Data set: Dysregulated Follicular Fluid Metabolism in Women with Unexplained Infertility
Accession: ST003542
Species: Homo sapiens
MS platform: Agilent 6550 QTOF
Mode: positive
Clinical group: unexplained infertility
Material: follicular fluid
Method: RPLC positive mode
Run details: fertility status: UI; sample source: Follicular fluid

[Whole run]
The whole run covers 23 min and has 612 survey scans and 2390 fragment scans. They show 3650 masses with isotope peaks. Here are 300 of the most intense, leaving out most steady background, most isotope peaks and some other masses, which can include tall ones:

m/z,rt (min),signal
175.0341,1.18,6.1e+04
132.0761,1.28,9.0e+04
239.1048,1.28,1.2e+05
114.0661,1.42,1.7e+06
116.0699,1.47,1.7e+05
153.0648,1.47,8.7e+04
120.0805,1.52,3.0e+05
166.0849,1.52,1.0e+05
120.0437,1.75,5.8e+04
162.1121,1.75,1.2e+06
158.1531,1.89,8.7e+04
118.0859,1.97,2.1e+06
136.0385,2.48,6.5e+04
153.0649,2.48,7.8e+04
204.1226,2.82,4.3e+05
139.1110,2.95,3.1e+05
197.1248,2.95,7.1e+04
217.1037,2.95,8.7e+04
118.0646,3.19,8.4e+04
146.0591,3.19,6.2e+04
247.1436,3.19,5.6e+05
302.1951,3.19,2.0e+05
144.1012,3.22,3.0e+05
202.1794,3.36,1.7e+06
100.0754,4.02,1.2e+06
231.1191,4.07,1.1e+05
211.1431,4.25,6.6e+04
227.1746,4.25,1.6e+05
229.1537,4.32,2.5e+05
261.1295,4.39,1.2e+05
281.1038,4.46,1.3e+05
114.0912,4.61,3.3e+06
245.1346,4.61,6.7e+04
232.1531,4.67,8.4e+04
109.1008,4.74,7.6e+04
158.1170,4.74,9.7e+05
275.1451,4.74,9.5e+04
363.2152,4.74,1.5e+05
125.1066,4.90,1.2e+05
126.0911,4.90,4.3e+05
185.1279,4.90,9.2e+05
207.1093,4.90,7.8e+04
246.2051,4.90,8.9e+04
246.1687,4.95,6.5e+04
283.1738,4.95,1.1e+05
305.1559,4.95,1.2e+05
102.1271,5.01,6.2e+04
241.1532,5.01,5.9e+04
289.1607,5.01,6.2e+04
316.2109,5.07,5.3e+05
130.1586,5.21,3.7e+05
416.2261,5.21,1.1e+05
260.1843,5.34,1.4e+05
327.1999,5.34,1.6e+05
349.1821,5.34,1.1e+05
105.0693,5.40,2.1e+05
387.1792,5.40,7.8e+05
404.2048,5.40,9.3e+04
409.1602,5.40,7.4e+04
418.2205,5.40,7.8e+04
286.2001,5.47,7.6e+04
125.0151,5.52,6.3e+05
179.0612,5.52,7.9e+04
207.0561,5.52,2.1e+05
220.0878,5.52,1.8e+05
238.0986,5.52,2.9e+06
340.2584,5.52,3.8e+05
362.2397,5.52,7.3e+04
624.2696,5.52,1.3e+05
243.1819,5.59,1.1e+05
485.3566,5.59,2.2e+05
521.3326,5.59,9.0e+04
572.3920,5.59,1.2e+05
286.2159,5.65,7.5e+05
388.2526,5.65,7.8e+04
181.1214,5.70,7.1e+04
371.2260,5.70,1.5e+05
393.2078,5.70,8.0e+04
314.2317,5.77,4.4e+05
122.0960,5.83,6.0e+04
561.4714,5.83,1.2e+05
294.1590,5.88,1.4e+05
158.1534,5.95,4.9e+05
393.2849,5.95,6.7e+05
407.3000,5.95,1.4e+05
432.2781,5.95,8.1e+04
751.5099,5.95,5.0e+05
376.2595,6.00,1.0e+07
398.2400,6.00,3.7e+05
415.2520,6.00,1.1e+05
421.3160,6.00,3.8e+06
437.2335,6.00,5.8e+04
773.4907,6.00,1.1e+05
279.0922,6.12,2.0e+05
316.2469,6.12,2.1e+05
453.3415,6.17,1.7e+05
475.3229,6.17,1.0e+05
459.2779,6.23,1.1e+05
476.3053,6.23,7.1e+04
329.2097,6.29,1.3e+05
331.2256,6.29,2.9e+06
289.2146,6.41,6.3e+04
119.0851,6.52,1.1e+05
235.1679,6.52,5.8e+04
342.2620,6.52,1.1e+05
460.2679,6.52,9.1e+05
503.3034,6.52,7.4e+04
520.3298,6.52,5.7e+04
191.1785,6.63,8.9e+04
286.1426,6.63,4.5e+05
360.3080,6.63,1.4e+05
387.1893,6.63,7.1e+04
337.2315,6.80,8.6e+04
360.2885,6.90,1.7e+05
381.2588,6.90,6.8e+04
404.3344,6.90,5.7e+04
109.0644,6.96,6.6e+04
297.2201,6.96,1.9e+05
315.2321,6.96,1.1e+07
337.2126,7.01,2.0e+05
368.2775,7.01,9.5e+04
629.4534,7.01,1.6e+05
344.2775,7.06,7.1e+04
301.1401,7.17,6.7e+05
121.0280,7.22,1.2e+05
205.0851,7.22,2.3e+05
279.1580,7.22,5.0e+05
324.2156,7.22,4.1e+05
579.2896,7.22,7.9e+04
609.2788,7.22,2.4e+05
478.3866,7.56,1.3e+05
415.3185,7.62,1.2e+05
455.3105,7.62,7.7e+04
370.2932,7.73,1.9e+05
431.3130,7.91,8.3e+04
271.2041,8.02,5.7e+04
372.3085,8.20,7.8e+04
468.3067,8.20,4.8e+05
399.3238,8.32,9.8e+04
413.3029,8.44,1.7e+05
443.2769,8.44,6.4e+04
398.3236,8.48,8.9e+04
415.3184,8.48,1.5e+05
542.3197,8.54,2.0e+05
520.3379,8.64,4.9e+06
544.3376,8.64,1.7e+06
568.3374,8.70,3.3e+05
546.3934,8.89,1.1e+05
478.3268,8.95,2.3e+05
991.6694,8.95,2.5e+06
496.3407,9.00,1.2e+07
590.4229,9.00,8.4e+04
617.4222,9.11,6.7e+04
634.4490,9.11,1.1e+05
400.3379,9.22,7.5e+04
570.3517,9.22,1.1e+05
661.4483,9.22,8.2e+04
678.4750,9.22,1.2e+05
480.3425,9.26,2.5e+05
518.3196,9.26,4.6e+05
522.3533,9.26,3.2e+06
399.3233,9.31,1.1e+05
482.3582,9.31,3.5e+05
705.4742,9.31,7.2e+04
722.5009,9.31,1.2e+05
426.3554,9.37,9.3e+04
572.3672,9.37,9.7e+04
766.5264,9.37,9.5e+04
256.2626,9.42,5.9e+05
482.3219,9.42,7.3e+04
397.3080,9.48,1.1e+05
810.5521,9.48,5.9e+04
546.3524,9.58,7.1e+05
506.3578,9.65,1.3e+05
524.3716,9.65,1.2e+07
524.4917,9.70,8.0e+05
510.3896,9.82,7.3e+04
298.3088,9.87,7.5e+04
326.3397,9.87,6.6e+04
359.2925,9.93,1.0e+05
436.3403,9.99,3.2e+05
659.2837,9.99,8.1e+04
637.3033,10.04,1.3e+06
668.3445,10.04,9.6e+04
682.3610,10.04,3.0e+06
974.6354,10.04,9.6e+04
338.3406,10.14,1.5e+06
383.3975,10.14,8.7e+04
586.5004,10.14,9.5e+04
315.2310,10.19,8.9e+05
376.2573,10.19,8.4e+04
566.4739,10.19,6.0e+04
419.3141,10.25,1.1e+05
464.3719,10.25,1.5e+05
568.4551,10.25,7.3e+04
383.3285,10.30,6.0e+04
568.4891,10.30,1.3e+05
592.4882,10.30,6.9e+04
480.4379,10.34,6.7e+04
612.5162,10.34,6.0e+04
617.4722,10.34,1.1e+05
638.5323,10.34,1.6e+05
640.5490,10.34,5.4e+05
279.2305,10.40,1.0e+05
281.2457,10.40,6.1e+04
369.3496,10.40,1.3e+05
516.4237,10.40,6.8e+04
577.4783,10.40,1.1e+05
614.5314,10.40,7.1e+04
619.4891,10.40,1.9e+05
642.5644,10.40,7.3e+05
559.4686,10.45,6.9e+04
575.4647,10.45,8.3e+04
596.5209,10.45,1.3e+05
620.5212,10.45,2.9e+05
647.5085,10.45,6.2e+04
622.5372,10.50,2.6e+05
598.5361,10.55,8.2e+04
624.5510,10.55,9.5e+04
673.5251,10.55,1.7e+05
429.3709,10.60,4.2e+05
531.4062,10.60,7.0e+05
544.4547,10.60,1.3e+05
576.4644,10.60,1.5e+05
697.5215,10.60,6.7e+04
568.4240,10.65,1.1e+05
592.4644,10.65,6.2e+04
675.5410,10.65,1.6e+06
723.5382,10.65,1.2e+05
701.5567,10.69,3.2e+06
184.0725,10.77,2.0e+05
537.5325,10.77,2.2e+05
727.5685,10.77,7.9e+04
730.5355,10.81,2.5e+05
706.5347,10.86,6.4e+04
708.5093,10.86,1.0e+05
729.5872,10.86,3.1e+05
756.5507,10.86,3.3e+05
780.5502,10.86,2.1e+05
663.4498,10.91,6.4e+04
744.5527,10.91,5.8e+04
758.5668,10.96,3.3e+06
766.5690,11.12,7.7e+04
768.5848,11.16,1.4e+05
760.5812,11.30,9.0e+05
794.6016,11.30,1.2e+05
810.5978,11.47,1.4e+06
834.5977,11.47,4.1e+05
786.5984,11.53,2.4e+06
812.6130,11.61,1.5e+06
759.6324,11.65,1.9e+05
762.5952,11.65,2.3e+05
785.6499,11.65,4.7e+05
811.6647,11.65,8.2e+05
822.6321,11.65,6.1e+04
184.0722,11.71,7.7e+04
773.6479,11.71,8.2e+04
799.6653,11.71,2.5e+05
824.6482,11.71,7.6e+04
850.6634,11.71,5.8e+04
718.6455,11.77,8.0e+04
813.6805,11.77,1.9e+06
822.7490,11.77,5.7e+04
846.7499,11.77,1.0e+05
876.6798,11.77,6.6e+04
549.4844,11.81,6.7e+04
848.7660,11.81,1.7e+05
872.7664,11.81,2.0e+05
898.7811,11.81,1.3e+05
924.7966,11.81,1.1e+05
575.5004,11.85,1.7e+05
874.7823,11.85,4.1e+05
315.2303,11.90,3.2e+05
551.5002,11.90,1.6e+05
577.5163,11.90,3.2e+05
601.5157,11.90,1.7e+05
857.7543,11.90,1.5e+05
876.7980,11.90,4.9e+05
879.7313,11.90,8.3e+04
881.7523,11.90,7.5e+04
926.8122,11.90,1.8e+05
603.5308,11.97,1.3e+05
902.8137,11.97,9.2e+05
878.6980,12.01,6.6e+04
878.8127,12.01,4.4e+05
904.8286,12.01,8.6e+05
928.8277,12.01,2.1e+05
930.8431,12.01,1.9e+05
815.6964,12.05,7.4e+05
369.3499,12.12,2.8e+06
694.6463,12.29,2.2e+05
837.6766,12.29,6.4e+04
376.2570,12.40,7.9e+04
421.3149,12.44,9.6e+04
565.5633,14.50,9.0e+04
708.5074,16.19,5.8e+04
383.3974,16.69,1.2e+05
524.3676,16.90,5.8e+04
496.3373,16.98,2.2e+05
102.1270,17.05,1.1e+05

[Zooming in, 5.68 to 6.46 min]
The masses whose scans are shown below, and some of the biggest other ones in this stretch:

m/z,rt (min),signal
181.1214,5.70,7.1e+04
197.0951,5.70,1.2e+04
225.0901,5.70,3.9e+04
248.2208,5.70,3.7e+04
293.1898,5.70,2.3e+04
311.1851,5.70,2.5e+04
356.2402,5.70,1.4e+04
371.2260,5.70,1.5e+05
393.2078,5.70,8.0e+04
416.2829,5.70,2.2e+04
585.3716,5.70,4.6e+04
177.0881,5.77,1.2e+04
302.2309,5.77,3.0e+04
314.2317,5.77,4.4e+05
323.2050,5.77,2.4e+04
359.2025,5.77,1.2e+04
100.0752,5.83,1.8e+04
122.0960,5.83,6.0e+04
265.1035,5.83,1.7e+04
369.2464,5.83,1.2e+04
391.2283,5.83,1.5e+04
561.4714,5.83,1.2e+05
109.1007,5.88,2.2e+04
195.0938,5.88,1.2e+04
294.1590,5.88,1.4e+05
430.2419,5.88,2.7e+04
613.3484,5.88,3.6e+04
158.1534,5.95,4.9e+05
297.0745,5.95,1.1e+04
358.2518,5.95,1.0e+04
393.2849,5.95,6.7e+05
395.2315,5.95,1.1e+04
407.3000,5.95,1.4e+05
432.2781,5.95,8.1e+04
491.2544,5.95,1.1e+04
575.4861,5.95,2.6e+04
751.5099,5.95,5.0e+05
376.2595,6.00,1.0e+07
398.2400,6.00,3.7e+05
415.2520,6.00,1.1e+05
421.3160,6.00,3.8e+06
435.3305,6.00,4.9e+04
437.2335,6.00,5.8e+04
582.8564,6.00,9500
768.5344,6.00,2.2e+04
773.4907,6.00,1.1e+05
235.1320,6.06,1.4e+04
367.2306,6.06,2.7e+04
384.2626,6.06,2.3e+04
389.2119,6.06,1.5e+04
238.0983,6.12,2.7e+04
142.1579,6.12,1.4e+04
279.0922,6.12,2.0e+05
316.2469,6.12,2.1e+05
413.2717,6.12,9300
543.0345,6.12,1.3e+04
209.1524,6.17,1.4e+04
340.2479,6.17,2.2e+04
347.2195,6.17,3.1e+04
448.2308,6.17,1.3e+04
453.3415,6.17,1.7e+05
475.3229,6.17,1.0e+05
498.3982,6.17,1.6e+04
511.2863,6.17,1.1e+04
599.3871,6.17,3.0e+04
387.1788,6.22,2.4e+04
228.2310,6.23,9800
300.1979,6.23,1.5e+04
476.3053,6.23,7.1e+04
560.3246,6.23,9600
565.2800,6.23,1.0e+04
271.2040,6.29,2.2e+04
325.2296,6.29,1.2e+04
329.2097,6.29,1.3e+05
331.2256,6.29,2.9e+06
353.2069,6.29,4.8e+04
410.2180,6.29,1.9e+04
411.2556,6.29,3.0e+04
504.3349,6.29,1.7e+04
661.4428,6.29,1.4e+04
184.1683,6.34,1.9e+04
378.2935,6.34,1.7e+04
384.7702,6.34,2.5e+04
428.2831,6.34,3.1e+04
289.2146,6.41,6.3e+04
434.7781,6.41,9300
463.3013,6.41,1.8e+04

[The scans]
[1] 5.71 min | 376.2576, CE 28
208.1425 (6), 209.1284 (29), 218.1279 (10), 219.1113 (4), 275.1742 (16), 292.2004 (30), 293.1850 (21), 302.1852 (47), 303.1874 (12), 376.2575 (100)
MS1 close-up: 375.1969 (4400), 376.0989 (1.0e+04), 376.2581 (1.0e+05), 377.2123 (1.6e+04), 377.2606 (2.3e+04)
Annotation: Tentatively CC(C)(C)C(=O)Nc1cc(NC(=O)C(C)(C)C)cc(NC(=O)C(C)(C)C)c1 (C21H33N3O3, [M+H]+).
Candidates for C21H33N3O3 [M+H]+, with the chance of each:
  0.51 CC(C)(C)C(=O)Nc1cc(NC(=O)C(C)(C)C)cc(NC(=O)C(C)(C)C)c1
  0.49 none of these
Assigned peaks:
  m/z 208.1425 C11H18N3O+
  m/z 218.1279 C12H16N3O+
  m/z 219.1113 C12H15N2O2+
  m/z 275.1742 C16H23N2O2+
  m/z 292.2004 C16H26N3O2+ (loss of C5H8O)
  m/z 293.1850 C16H25N2O3+ (loss of C5H9N)
  m/z 302.1852 C17H24N3O2+ (loss of C4H10O)
  m/z 376.2575 C21H34N3O3+ precursor

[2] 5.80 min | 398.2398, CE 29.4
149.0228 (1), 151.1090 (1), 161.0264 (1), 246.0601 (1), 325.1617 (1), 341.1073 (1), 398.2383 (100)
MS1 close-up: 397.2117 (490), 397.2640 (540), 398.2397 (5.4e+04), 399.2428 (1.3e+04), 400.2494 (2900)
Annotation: Appears at about the same time as scan 1, and the two masses fit one molecule, C21H33N3O3, as [M+H]+ there and [M+Na]+ here. That would make the ion C21H33N3NaO3+.
Assigned peaks:
  m/z 149.0228 C8H5O3+
  m/z 151.1090 C8H16NaO+
  m/z 325.1617 C18H24NNaO3+•
  m/z 398.2383 C21H33N3NaO3+ precursor

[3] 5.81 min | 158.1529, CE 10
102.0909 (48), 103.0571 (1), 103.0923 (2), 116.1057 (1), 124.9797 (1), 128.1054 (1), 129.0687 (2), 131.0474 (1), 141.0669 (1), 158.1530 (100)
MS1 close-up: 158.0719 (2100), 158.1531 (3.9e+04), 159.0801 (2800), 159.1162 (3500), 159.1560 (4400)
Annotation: Tentative composition C9H20NO+.
Assigned peaks:
  m/z 102.0909 C5H12NO+ (loss of C4H8)
  m/z 158.1530 C9H20NO+ precursor

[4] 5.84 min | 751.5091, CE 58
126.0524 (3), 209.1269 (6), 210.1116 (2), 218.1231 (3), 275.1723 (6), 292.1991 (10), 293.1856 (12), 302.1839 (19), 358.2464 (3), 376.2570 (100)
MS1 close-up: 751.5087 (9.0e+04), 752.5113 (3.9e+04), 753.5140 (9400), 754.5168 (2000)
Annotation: Comes out with scan 1, and the two masses fit one molecule, C21H33N3O3, as [M+H]+ there and [2M+H]+ here. So this ion is probably C42H67N6O6+.
Assigned peaks:
  m/z 209.1269 C11H17N2O2+
  m/z 293.1856 C16H25N2O3+
  m/z 302.1839 C17H24N3O2+
  m/z 376.2570 C21H34N3O3+

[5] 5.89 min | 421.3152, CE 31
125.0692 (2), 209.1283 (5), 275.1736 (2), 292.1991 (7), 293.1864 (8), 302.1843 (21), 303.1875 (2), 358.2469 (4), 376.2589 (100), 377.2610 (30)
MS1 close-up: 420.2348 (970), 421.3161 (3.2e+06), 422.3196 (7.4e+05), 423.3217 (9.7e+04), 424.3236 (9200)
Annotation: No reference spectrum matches. Formula candidates: C23H41N4O3+ 0.41.

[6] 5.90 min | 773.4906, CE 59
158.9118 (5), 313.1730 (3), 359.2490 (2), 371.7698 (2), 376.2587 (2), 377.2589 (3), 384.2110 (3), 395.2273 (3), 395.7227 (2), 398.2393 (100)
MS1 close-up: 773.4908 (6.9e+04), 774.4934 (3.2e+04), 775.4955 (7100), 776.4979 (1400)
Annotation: Appears at about the same time as scan 1, and the two masses fit one molecule, C21H33N3O3, as [M+H]+ there and [2M+Na]+ here. Tentatively CC(C)(C)C(=O)Nc1cc(NC(=O)C(C)(C)C)cc(NC(=O)C(C)(C)C)c1 (C21H33N3O3, [2M+Na]+). Another ion of the same compound would help confirm this.

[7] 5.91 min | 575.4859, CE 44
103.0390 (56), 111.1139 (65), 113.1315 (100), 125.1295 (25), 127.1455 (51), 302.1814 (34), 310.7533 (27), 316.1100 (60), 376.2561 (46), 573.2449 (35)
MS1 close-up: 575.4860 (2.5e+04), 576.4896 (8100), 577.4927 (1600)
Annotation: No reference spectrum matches. No formula scored well. Low-mass fragments fit 113.1315 C8H17+, 103.0390 C4H7O3+.

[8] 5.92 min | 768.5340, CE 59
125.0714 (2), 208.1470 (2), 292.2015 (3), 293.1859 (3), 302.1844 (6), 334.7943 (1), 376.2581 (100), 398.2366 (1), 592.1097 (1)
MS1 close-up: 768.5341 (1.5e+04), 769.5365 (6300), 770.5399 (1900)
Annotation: Tentatively CC(C)(C)C(=O)Nc1cc(NC(=O)C(C)(C)C)cc(NC(=O)C(C)(C)C)c1 (C21H33N3O3, [2M+NH4]+). Class: Benzene and substituted derivatives. Another ion of the same compound would help confirm this.
Assigned peaks:
  m/z 302.1844 C17H24N3O2+
  m/z 376.2581 C21H34N3O3+

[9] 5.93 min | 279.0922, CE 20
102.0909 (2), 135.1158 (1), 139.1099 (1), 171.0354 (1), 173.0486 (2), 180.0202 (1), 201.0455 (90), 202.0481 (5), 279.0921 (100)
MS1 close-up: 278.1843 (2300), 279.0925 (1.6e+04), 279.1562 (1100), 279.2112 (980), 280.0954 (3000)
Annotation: [M+H]+ of C18H15OP, probably Triphenylphosphine oxide, O=P(c1ccccc1)(c1ccccc1)c1ccccc1.
Candidates for C18H15OP [M+H]+, with the chance of each:
  0.73 Triphenylphosphine oxide, O=P(c1ccccc1)(c1ccccc1)c1ccccc1
  0.27 none of these
Assigned peaks:
  m/z 201.0455 C12H10OP+ (*P(=O)(c1ccccc1)c1ccccc1)
  m/z 279.0921 C18H16OP+ precursor

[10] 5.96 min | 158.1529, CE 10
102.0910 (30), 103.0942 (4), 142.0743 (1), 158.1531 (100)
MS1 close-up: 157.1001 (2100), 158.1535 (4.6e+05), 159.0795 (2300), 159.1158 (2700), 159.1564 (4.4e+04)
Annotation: Ion C9H20NO+, likely [M+H]+ of C9H19NO; structure open.
Assigned peaks:
  m/z 102.0910 C5H12NO+ (loss of C4H8)
  m/z 158.1531 C9H20NO+ precursor

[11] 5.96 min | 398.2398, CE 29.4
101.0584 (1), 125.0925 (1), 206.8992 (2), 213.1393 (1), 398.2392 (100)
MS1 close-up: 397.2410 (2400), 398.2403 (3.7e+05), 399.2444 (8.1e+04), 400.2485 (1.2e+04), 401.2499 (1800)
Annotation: This mass peaks at the same time as that of scan 1, and together they fit one molecule, C21H33N3O3, as [M+H]+ there and [M+Na]+ here. That would make the ion C21H33N3NaO3+.

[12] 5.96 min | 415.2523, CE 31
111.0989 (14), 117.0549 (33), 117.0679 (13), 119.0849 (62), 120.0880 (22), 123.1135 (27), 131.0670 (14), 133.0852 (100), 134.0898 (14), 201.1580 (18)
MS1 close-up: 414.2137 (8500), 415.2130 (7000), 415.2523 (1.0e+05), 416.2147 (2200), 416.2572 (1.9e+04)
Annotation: Tentatively Nonaethylene glycol, OCCOCCOCCOCCOCCOCCOCCOCCOCCO (C18H38O10, [M+H]+).
Candidates for C18H38O10 [M+H]+, with the chance of each:
  0.52 Nonaethylene glycol, OCCOCCOCCOCCOCCOCCOCCOCCOCCO
  0.48 none of these
Assigned peaks:
  m/z 117.0549 C5H9O3+
  m/z 119.0849 C9H11+
  m/z 133.0852 C6H13O3+

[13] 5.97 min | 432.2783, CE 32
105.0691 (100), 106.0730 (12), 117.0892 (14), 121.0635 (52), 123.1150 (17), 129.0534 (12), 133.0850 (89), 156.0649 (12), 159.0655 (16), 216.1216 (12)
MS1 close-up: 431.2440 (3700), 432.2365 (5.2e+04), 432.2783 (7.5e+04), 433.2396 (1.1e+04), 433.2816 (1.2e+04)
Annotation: Elutes with scan 12, and together they fit one molecule, C18H38O10, as [M+H]+ there and [M+NH4]+ here. So this ion is probably C18H42NO10+.
Assigned peaks:
  m/z 105.0691 C8H9+
  m/z 121.0635 C8H9O+
  m/z 129.0534 C6H9O3+
  m/z 133.0850 C6H13O3+
  m/z 156.0649 C7H10NO3+
  m/z 216.1216 C10H18NO4+

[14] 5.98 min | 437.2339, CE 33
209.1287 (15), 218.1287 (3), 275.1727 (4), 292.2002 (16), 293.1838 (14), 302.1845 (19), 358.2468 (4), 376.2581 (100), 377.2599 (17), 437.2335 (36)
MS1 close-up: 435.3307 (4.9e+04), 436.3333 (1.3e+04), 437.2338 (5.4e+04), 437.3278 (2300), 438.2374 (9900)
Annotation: Comes out with scan 12, and the two masses fit one molecule, C18H38O10, as [M+H]+ there and [M+Na]+ here. So this ion is probably C18H38NaO10+.

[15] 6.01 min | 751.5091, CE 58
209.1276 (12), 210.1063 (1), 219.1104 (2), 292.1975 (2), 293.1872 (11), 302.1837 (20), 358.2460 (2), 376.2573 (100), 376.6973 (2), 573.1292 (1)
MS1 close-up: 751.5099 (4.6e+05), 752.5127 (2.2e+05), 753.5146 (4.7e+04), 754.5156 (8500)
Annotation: This mass peaks at the same time as that of scan 1, and together they fit one molecule, C21H33N3O3, as [M+H]+ there and [2M+H]+ here. That would make the ion C42H67N6O6+.
Assigned peaks:
  m/z 209.1276 C11H17N2O2+
  m/z 302.1837 C17H24N3O2+
  m/z 376.2573 C21H34N3O3+

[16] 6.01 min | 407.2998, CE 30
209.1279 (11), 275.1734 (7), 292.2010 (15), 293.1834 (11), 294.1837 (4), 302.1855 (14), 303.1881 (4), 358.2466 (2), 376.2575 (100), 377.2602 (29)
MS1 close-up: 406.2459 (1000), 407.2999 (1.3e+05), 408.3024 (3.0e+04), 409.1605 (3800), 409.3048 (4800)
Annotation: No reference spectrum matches. Formula candidates: C22H39N4O3+ 0.55. If right, neutral C22H38N4O3, [M+H]+. Assuming C22H39N4O3+: peaks explained: 376.2575 C21H34N3O3+, 293.1834 C16H25N2O3+, 292.2010 C16H26N3O2+, 275.1734 C16H23N2O2+, 209.1279 C11H17N2O2+. Neutral losses: CH5N to 376.2575.

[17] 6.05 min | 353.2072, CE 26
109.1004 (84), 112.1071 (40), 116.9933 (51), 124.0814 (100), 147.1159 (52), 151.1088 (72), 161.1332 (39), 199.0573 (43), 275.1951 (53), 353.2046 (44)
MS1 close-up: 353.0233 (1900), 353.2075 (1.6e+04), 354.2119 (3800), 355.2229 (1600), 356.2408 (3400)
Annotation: Ion formula C21H30NaO3+; adduct and structure open. Another ion of the same compound would help confirm this. Much of the strong signal is not assigned to this ion.

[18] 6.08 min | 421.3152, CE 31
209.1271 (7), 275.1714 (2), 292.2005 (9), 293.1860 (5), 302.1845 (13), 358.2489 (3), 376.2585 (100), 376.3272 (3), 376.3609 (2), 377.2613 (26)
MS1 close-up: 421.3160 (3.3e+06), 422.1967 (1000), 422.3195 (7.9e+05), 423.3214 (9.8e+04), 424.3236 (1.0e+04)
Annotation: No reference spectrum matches. Formula candidates: C23H41N4O3+ 0.54. If right, neutral C23H40N4O3, [M+H]+. Assuming C23H41N4O3+: peaks explained: 376.2585 C21H34N3O3+, 292.2005 C16H26N3O2+, 209.1271 C11H17N2O2+. Neutral losses: C2H7N to 376.2585.

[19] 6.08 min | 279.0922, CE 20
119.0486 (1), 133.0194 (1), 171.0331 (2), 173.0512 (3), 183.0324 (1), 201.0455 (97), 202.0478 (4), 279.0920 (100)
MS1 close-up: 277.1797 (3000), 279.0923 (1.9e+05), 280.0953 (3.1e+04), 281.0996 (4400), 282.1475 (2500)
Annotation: [M+H]+ of C18H15OP, probably Triphenylphosphine oxide, O=P(c1ccccc1)(c1ccccc1)c1ccccc1.
Candidates for C18H15OP [M+H]+, with the chance of each:
  0.72 Triphenylphosphine oxide, O=P(c1ccccc1)(c1ccccc1)c1ccccc1
  0.28 none of these
Assigned peaks:
  m/z 201.0455 C12H10OP+ (*P(=O)(c1ccccc1)c1ccccc1)
  m/z 279.0920 C18H16OP+ precursor

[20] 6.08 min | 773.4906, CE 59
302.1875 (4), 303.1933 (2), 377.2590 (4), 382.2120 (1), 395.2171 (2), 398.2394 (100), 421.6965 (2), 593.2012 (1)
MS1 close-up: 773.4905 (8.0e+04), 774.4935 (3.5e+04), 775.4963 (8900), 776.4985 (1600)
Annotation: This mass peaks at the same time as that of scan 1, and the two masses fit one molecule, C21H33N3O3, as [M+H]+ there and [2M+Na]+ here. Tentatively CC(C)(C)C(=O)Nc1cc(NC(=O)C(C)(C)C)cc(NC(=O)C(C)(C)C)c1 (C21H33N3O3, [2M+Na]+). Another ion of the same compound would help confirm this.

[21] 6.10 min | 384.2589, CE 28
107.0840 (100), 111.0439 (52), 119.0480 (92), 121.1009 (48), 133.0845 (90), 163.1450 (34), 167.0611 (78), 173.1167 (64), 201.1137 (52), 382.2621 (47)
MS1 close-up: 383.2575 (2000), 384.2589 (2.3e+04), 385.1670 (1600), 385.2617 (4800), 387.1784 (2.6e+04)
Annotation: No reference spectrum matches. No formula scored well. Low-mass fragments fit 173.1167 C9H17O3+, 121.1009 C9H13+, 111.0439 C6H7O2+.

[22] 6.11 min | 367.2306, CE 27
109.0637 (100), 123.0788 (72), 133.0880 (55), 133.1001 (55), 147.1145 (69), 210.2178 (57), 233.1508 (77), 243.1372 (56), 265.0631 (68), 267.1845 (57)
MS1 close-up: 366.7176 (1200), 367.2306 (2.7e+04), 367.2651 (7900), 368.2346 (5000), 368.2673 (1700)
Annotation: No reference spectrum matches. No formula scored well. Low-mass fragments fit 133.1001 C10H13+.

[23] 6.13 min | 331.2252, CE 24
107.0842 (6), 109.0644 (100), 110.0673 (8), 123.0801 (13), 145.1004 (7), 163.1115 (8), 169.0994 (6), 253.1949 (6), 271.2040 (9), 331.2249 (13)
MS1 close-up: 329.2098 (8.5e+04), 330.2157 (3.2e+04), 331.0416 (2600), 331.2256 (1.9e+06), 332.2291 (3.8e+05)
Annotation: Appears at about the same time as scan 17, and together they fit one molecule, C21H30O3, as [M+Na]+ there and [M+H]+ here. [M+H]+ of C21H30O3. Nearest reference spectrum hydroxyprogesterone, C1=C2CCC3C(CCC4(C)C3CCC4(O)C(C)=O)C2(C)CCC1=O; the fit is partial, so an isomer is as likely. Could also be 17alpha-hydroxyprogesterone (CC(=O)C1(O)CCC2C3CC=C4CC(=O)CCC4(C)C3CCC21C).
Assigned peaks:
  m/z 107.0842 C8H11+
  m/z 109.0644 C7H9O+
  m/z 123.0801 C8H11O+
  m/z 145.1004 C11H13+
  m/z 163.1115 C11H15O+
  m/z 169.0994 C13H13+
  m/z 271.2040 C19H27O+ (loss of C2H4O2)
  m/z 331.2249 C21H31O3+ precursor

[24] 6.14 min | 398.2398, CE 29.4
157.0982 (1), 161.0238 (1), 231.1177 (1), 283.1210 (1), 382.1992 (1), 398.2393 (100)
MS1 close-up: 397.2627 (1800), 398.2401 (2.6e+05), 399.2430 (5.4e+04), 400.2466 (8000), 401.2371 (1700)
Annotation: This mass peaks at the same time as that of scan 1, and together they fit one molecule, C21H33N3O3, as [M+H]+ there and [M+Na]+ here. So this ion is probably C21H33N3NaO3+.

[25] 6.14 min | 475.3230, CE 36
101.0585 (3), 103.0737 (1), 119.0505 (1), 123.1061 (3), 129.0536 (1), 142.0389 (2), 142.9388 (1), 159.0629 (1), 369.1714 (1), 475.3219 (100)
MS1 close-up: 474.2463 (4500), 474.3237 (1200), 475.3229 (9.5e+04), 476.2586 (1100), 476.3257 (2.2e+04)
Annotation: Ion formula C24H44N4NaO4+; adduct and structure open. Class: Lactams. Another ion of the same compound would help confirm this.
Assigned peaks:
  m/z 101.0585 C5H9O2+
  m/z 129.0536 C6H9O3+
  m/z 159.0629 C6H8N4Na+
  m/z 475.3219 C24H44N4NaO4+ precursor

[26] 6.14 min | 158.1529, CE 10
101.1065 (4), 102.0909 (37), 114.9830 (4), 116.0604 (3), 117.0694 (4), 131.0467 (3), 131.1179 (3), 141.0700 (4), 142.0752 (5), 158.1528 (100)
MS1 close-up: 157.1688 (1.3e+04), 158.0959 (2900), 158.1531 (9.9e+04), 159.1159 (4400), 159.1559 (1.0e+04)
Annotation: Ion C9H20NO+, likely [M+H]+ of C9H19NO; structure open. A better scan would help confirm this.
Assigned peaks:
  m/z 102.0909 C5H12NO+ (loss of C4H8)
  m/z 158.1528 C9H20NO+ precursor

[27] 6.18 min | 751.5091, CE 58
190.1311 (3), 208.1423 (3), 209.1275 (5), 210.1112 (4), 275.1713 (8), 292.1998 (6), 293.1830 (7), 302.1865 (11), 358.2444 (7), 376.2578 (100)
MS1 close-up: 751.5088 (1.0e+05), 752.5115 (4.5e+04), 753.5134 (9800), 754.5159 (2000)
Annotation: This mass peaks at the same time as that of scan 1, and the two masses fit one molecule, C21H33N3O3, as [M+H]+ there and [2M+H]+ here. That would make the ion C42H67N6O6+.
Assigned peaks:
  m/z 209.1275 C11H17N2O2+
  m/z 210.1112 C11H16NO3+
  m/z 292.1998 C16H26N3O2+
  m/z 302.1865 C19H26O3+•
  m/z 376.2578 C21H34N3O3+

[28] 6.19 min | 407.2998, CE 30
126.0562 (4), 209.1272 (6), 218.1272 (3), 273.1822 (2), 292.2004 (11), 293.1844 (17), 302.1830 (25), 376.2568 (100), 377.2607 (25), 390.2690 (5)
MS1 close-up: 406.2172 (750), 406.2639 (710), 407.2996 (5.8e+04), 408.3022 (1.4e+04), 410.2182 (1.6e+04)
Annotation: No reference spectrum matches. Formula candidates: C22H39N4O3+ 0.29. Neutral losses: CH5N to 376.2568.

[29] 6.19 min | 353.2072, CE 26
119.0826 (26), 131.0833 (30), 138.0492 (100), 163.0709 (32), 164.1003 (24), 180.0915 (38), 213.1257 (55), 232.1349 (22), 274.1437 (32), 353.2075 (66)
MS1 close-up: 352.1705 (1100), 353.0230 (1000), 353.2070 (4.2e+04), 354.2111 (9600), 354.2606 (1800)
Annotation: Appears at about the same time as scan 23, and together they fit one molecule, C21H30O3, as [M+H]+ there and [M+Na]+ here. The ion is then C21H30NaO3+.

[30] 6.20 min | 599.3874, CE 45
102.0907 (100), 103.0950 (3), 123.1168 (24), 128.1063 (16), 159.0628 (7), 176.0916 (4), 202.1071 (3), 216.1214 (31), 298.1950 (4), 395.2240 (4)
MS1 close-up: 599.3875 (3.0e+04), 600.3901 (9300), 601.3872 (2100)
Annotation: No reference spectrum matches. No formula scored well. Low-mass fragments fit 128.1063 C7H14NO+, 123.1168 C9H15+, 102.0907 C5H12NO+.

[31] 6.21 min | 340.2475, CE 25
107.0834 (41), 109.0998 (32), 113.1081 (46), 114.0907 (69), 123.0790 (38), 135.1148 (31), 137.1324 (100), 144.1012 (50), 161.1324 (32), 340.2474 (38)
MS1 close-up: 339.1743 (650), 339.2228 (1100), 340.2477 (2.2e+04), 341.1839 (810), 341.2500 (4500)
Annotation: Tentative composition C19H34NO4+.

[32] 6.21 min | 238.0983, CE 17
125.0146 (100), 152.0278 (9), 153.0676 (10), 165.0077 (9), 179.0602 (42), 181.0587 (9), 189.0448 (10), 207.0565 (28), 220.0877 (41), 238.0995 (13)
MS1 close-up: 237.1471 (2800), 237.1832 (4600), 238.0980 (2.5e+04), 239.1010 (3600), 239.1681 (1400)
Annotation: Tentatively Ketamine, CNC1(c2ccccc2Cl)CCCCC1=O (C13H16ClNO, [M+H]+). A better scan would help confirm this.
Candidates for C13H16ClNO [M+H]+, with the chance of each:
  0.61 Ketamine, CNC1(c2ccccc2Cl)CCCCC1=O
  0.15 1-(2-chlorophenyl)-2-methyliminocyclohexan-1-ol, CN=C1CCCCC1(O)c1ccccc1Cl
  0.04 2-(2-chlorophenyl)-3-(methylamino)cyclohexan-1-one, CNC1CCCC(=O)C1c1ccccc1Cl
  0.20 none of these
Assigned peaks:
  m/z 125.0146 C7H6Cl+
  m/z 179.0602 C11H12Cl+ (loss of C2H5NO)
  m/z 189.0448 C12H10Cl+
  m/z 207.0565 C12H12ClO+ (loss of CH5N)
  m/z 220.0877 C13H15ClN+ (loss of H2O)
  m/z 238.0995 C13H17ClNO+ precursor

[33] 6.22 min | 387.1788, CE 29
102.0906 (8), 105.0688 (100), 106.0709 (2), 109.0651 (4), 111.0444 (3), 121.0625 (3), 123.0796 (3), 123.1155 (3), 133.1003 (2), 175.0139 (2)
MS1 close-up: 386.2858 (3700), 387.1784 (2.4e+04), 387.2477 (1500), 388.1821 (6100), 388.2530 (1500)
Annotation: Tentatively Cc1ccc(C2OC3COC(c4ccc(C)cc4)OC3C(C(O)CO)O2)cc1 (C22H26O6, [M+H]+). A better scan would help confirm this.
Candidates for C22H26O6 [M+H]+, with the chance of each:
  0.51 Cc1ccc(C2OC3COC(c4ccc(C)cc4)OC3C(C(O)CO)O2)cc1
  0.03 Cc1ccc(C2OCC(C(O)C(O)C3COC(c4ccc(C)cc4)O3)O2)cc1
  0.46 none of these
Assigned peaks:
  m/z 105.0688 C8H9+

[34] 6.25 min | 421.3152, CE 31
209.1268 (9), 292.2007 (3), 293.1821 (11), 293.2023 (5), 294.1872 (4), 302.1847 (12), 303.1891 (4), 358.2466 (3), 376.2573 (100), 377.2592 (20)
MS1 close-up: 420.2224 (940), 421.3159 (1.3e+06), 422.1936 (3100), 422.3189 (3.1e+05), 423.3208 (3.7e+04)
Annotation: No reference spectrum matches. Formula candidates: C23H41N4O3+ 0.28. Neutral losses: C2H7N to 376.2573.

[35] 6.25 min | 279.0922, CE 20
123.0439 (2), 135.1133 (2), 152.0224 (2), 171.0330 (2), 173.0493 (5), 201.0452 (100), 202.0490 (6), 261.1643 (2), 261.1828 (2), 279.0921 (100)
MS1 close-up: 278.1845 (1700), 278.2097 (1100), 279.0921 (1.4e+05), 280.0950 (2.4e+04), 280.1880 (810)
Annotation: Ion C18H16OP+, likely [M+H]+ of C18H15OP; structure open. A better scan would help confirm this.
Candidates for C18H15OP [M+H]+, with the chance of each:
  0.10 Triphenylphosphine oxide, O=P(c1ccccc1)(c1ccccc1)c1ccccc1
  0.90 none of these
Assigned peaks:
  m/z 201.0452 C12H10OP+ (loss of C6H6)
  m/z 279.0921 C18H16OP+ precursor

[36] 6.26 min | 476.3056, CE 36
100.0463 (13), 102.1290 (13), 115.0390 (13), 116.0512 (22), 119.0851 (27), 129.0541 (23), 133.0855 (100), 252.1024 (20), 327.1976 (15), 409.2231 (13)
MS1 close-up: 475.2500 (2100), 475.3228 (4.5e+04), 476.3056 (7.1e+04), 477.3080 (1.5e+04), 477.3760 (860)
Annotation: Tentatively decaethylene glycol, OCCOCCOCCOCCOCCOCCOCCOCCOCCOCCO (C20H42O11, [M+NH4]+).
Candidates for C20H42O11 [M+NH4]+, with the chance of each:
  0.50 decaethylene glycol, OCCOCCOCCOCCOCCOCCOCCOCCOCCOCCO
  0.50 none of these
Assigned peaks:
  m/z 115.0390 C5H7O3+
  m/z 119.0851 C9H11+
  m/z 129.0541 C6H9O3+
  m/z 133.0855 C6H13O3+

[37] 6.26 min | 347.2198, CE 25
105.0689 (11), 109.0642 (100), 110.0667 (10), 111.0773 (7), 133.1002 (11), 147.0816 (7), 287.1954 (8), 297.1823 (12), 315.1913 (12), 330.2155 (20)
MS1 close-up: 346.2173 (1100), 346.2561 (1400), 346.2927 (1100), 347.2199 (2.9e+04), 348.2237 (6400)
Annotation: Ion formula C21H31O4+; adduct and structure open. Class: Steroids and steroid derivatives.
Candidates for C21H30O4 [M+H]+, with the chance of each:
  0.07 COC(=O)C1(O)CCC2C3CCC4=CC(=O)CCC4(C)C3CCC21C
  0.07 COC(=O)OC1CCC2C3CCC4=CC(=O)CCC4(C)C3CCC12C
  0.07 Algestone, CC(=O)C1(O)C(O)CC2C3CCC4=CC(=O)CCC4(C)C3CCC21C
  0.79 none of these
Assigned peaks:
  m/z 105.0689 C8H9+
  m/z 109.0642 C7H9O+
  m/z 133.1002 C10H13+
  m/z 297.1823 C20H25O2+

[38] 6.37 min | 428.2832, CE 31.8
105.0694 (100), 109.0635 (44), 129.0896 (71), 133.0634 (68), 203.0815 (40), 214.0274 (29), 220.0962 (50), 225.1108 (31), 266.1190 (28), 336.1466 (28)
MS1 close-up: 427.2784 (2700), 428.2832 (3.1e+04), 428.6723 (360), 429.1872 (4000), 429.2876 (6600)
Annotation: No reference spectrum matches. No formula scored well. Low-mass fragments fit 105.0694 C8H9+.

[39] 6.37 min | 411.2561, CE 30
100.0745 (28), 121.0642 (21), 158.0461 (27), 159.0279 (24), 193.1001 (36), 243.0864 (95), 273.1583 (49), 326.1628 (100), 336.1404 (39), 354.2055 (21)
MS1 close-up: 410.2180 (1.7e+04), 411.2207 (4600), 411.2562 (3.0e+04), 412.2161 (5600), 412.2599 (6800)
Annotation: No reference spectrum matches. No formula scored well. Low-mass fragments fit 121.0642 C8H9O+.

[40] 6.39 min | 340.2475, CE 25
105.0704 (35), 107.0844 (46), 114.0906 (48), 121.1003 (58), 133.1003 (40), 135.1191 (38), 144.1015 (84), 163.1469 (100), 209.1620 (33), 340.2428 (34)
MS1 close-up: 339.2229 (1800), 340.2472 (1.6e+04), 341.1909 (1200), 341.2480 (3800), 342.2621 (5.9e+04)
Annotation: Tentative composition C19H34NO4+.

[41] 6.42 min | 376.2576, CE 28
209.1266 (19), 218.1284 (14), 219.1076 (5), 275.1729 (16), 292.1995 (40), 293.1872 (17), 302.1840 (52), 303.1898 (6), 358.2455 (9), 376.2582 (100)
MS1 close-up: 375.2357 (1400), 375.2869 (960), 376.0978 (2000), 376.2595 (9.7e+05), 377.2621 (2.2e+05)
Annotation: Ion formula C21H34N3O3+; adduct and structure open. Class: Benzene and substituted derivatives.
Assigned peaks:
  m/z 209.1266 C11H17N2O2+
  m/z 218.1284 C12H16N3O+
  m/z 275.1729 C16H23N2O2+
  m/z 292.1995 C16H26N3O2+ (loss of C5H8O)
  m/z 302.1840 C17H24N3O2+ (loss of C4H10O)
  m/z 358.2455 C21H32N3O2+ (loss of H2O)
  m/z 376.2582 C21H34N3O3+ precursor

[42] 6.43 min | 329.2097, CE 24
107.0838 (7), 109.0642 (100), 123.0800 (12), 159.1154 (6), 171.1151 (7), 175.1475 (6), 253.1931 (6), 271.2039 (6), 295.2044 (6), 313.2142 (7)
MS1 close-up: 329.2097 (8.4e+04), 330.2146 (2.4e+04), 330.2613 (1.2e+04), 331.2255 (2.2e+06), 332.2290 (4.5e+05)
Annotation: Ion formula C21H29O3+; adduct and structure open.
Assigned peaks:
  m/z 109.0642 C7H9O+
  m/z 123.0800 C8H11O+
  m/z 159.1154 C12H15+
  m/z 171.1151 C13H15+
  m/z 175.1475 C13H19+
  m/z 253.1931 C19H25+ (loss of C2H4O3)
  m/z 271.2039 C19H27O+ (loss of C2H2O2)

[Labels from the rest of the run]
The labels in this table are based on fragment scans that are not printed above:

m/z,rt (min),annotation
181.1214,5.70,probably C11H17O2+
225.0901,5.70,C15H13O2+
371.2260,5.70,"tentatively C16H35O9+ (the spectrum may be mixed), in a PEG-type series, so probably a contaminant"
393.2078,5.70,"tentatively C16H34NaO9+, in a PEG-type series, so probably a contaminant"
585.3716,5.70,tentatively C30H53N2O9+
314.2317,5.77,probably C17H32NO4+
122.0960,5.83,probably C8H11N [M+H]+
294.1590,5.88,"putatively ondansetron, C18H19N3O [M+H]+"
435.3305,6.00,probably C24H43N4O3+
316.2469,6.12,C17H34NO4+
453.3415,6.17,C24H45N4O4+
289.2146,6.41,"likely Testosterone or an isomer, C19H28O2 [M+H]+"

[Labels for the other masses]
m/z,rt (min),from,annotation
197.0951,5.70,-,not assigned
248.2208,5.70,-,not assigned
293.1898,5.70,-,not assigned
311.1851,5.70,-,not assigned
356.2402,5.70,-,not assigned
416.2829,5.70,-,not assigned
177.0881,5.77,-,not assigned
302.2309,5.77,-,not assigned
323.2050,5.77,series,"probably a PEG-type polymer or detergent, in a series with steps of C2H4O"
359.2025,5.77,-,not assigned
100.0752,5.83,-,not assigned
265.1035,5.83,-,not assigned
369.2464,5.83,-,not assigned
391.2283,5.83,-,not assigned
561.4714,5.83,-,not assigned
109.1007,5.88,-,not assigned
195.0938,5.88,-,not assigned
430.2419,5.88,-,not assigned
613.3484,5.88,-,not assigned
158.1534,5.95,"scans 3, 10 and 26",probably C9H19NO [M+H]+
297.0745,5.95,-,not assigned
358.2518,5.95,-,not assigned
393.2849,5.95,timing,"probably [M+NH4]+ of the molecule that gives 376.2595 (C21H33N3O3), usually a lab contaminant"
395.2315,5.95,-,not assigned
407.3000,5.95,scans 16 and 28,not assigned
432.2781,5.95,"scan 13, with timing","probably [M+NH4]+ of the molecule that gives 415.2520 (tentatively Nonaethylene glycol), usually a lab contaminant"
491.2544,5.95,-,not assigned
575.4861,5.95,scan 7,not assigned
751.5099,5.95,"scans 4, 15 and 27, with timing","probably [2M+H]+ of the molecule that gives 376.2595 (C21H33N3O3), usually a lab contaminant"
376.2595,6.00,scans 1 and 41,"tentatively CC(C)(C)C(=O)Nc1cc(NC(=O)C(C)(C)C)cc(NC(=O)C(C)(C)C)c1, C21H33N3O3 [M+H]+, usually a lab contaminant"
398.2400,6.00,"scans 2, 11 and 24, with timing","probably [M+Na]+ of the molecule that gives 376.2595 (C21H33N3O3), usually a lab contaminant"
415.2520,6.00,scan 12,"tentatively Nonaethylene glycol, C18H38O10 [M+H]+, usually a lab contaminant"
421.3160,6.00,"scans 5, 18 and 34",not assigned
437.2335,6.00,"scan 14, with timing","probably [M+Na]+ of the molecule that gives 415.2520 (tentatively Nonaethylene glycol), usually a lab contaminant"
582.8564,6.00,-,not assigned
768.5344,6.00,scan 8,"tentatively CC(C)(C)C(=O)Nc1cc(NC(=O)C(C)(C)C)cc(NC(=O)C(C)(C)C)c1, C21H33N3O3 [2M+NH4]+, usually a lab contaminant"
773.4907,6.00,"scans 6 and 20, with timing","probably [2M+Na]+ of the molecule that gives 376.2595 (C21H33N3O3), usually a lab contaminant"
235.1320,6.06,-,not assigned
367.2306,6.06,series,"probably a PEG-type polymer or detergent, in a series with steps of C2H4O"
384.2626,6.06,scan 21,not assigned
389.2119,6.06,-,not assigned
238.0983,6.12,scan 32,"tentatively Ketamine, C13H16ClNO [M+H]+"
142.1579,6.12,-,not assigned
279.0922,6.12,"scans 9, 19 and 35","likely Triphenylphosphine oxide, C18H15OP [M+H]+, usually a lab contaminant"
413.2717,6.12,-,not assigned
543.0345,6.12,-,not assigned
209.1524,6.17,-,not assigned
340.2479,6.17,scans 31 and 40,tentatively C19H34NO4+
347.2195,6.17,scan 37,C21H31O4+
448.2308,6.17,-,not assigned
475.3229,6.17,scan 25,probably C24H44N4NaO4+
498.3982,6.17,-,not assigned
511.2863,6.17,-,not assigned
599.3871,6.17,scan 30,not assigned
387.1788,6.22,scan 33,"tentatively Cc1ccc(C2OC3COC(c4ccc(C)cc4)OC3C(C(O)CO)O2)cc1, C22H26O6 [M+H]+"
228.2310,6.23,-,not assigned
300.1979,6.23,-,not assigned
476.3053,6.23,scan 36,"tentatively decaethylene glycol, C20H42O11 [M+NH4]+, usually a lab contaminant"
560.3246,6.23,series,"probably a PEG-type polymer or detergent, in a series with steps of C2H4O"
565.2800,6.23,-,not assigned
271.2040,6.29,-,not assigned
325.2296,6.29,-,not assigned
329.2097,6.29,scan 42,C21H29O3+
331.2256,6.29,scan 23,"tentatively hydroxyprogesterone or an isomer, C21H30O3 [M+H]+"
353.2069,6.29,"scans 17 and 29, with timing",probably [M+Na]+ of the molecule that gives 331.2256 (tentatively hydroxyprogesterone or an isomer)
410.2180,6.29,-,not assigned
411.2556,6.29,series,"probably a PEG-type polymer or detergent, in a series with steps of C2H4O"
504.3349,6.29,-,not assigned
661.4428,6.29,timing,probably [2M+H]+ of the molecule that gives 331.2256 (tentatively hydroxyprogesterone or an isomer)
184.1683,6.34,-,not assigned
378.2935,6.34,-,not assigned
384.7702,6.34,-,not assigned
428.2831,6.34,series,"probably a PEG-type polymer or detergent, in a series with steps of C2H4O"
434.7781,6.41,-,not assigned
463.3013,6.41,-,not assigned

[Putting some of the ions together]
- At 6.00 min, 5 masses probably come from one molecule, tentatively CC(C)(C)C(=O)Nc1cc(NC(=O)C(C)(C)C)cc(NC(=O)C(C)(C)C)c1 (C21H33N3O3), usually a lab contaminant: 376.2595 [M+H]+, 398.2400 [M+Na]+, 393.2849 [M+NH4]+, 751.5099 [2M+H]+ and 773.4907 [2M+Na]+.
- At 6.00 min, 3 masses probably come from one molecule, tentatively Nonaethylene glycol (C18H38O10), usually a lab contaminant: 415.2520 [M+H]+, 437.2335 [M+Na]+ and 432.2781 [M+NH4]+.
- At 6.29 min, 3 masses probably come from one molecule, tentatively hydroxyprogesterone or an isomer (C21H30O3): 331.2256 [M+H]+, 353.2069 [M+Na]+ and 661.4428 [2M+H]+.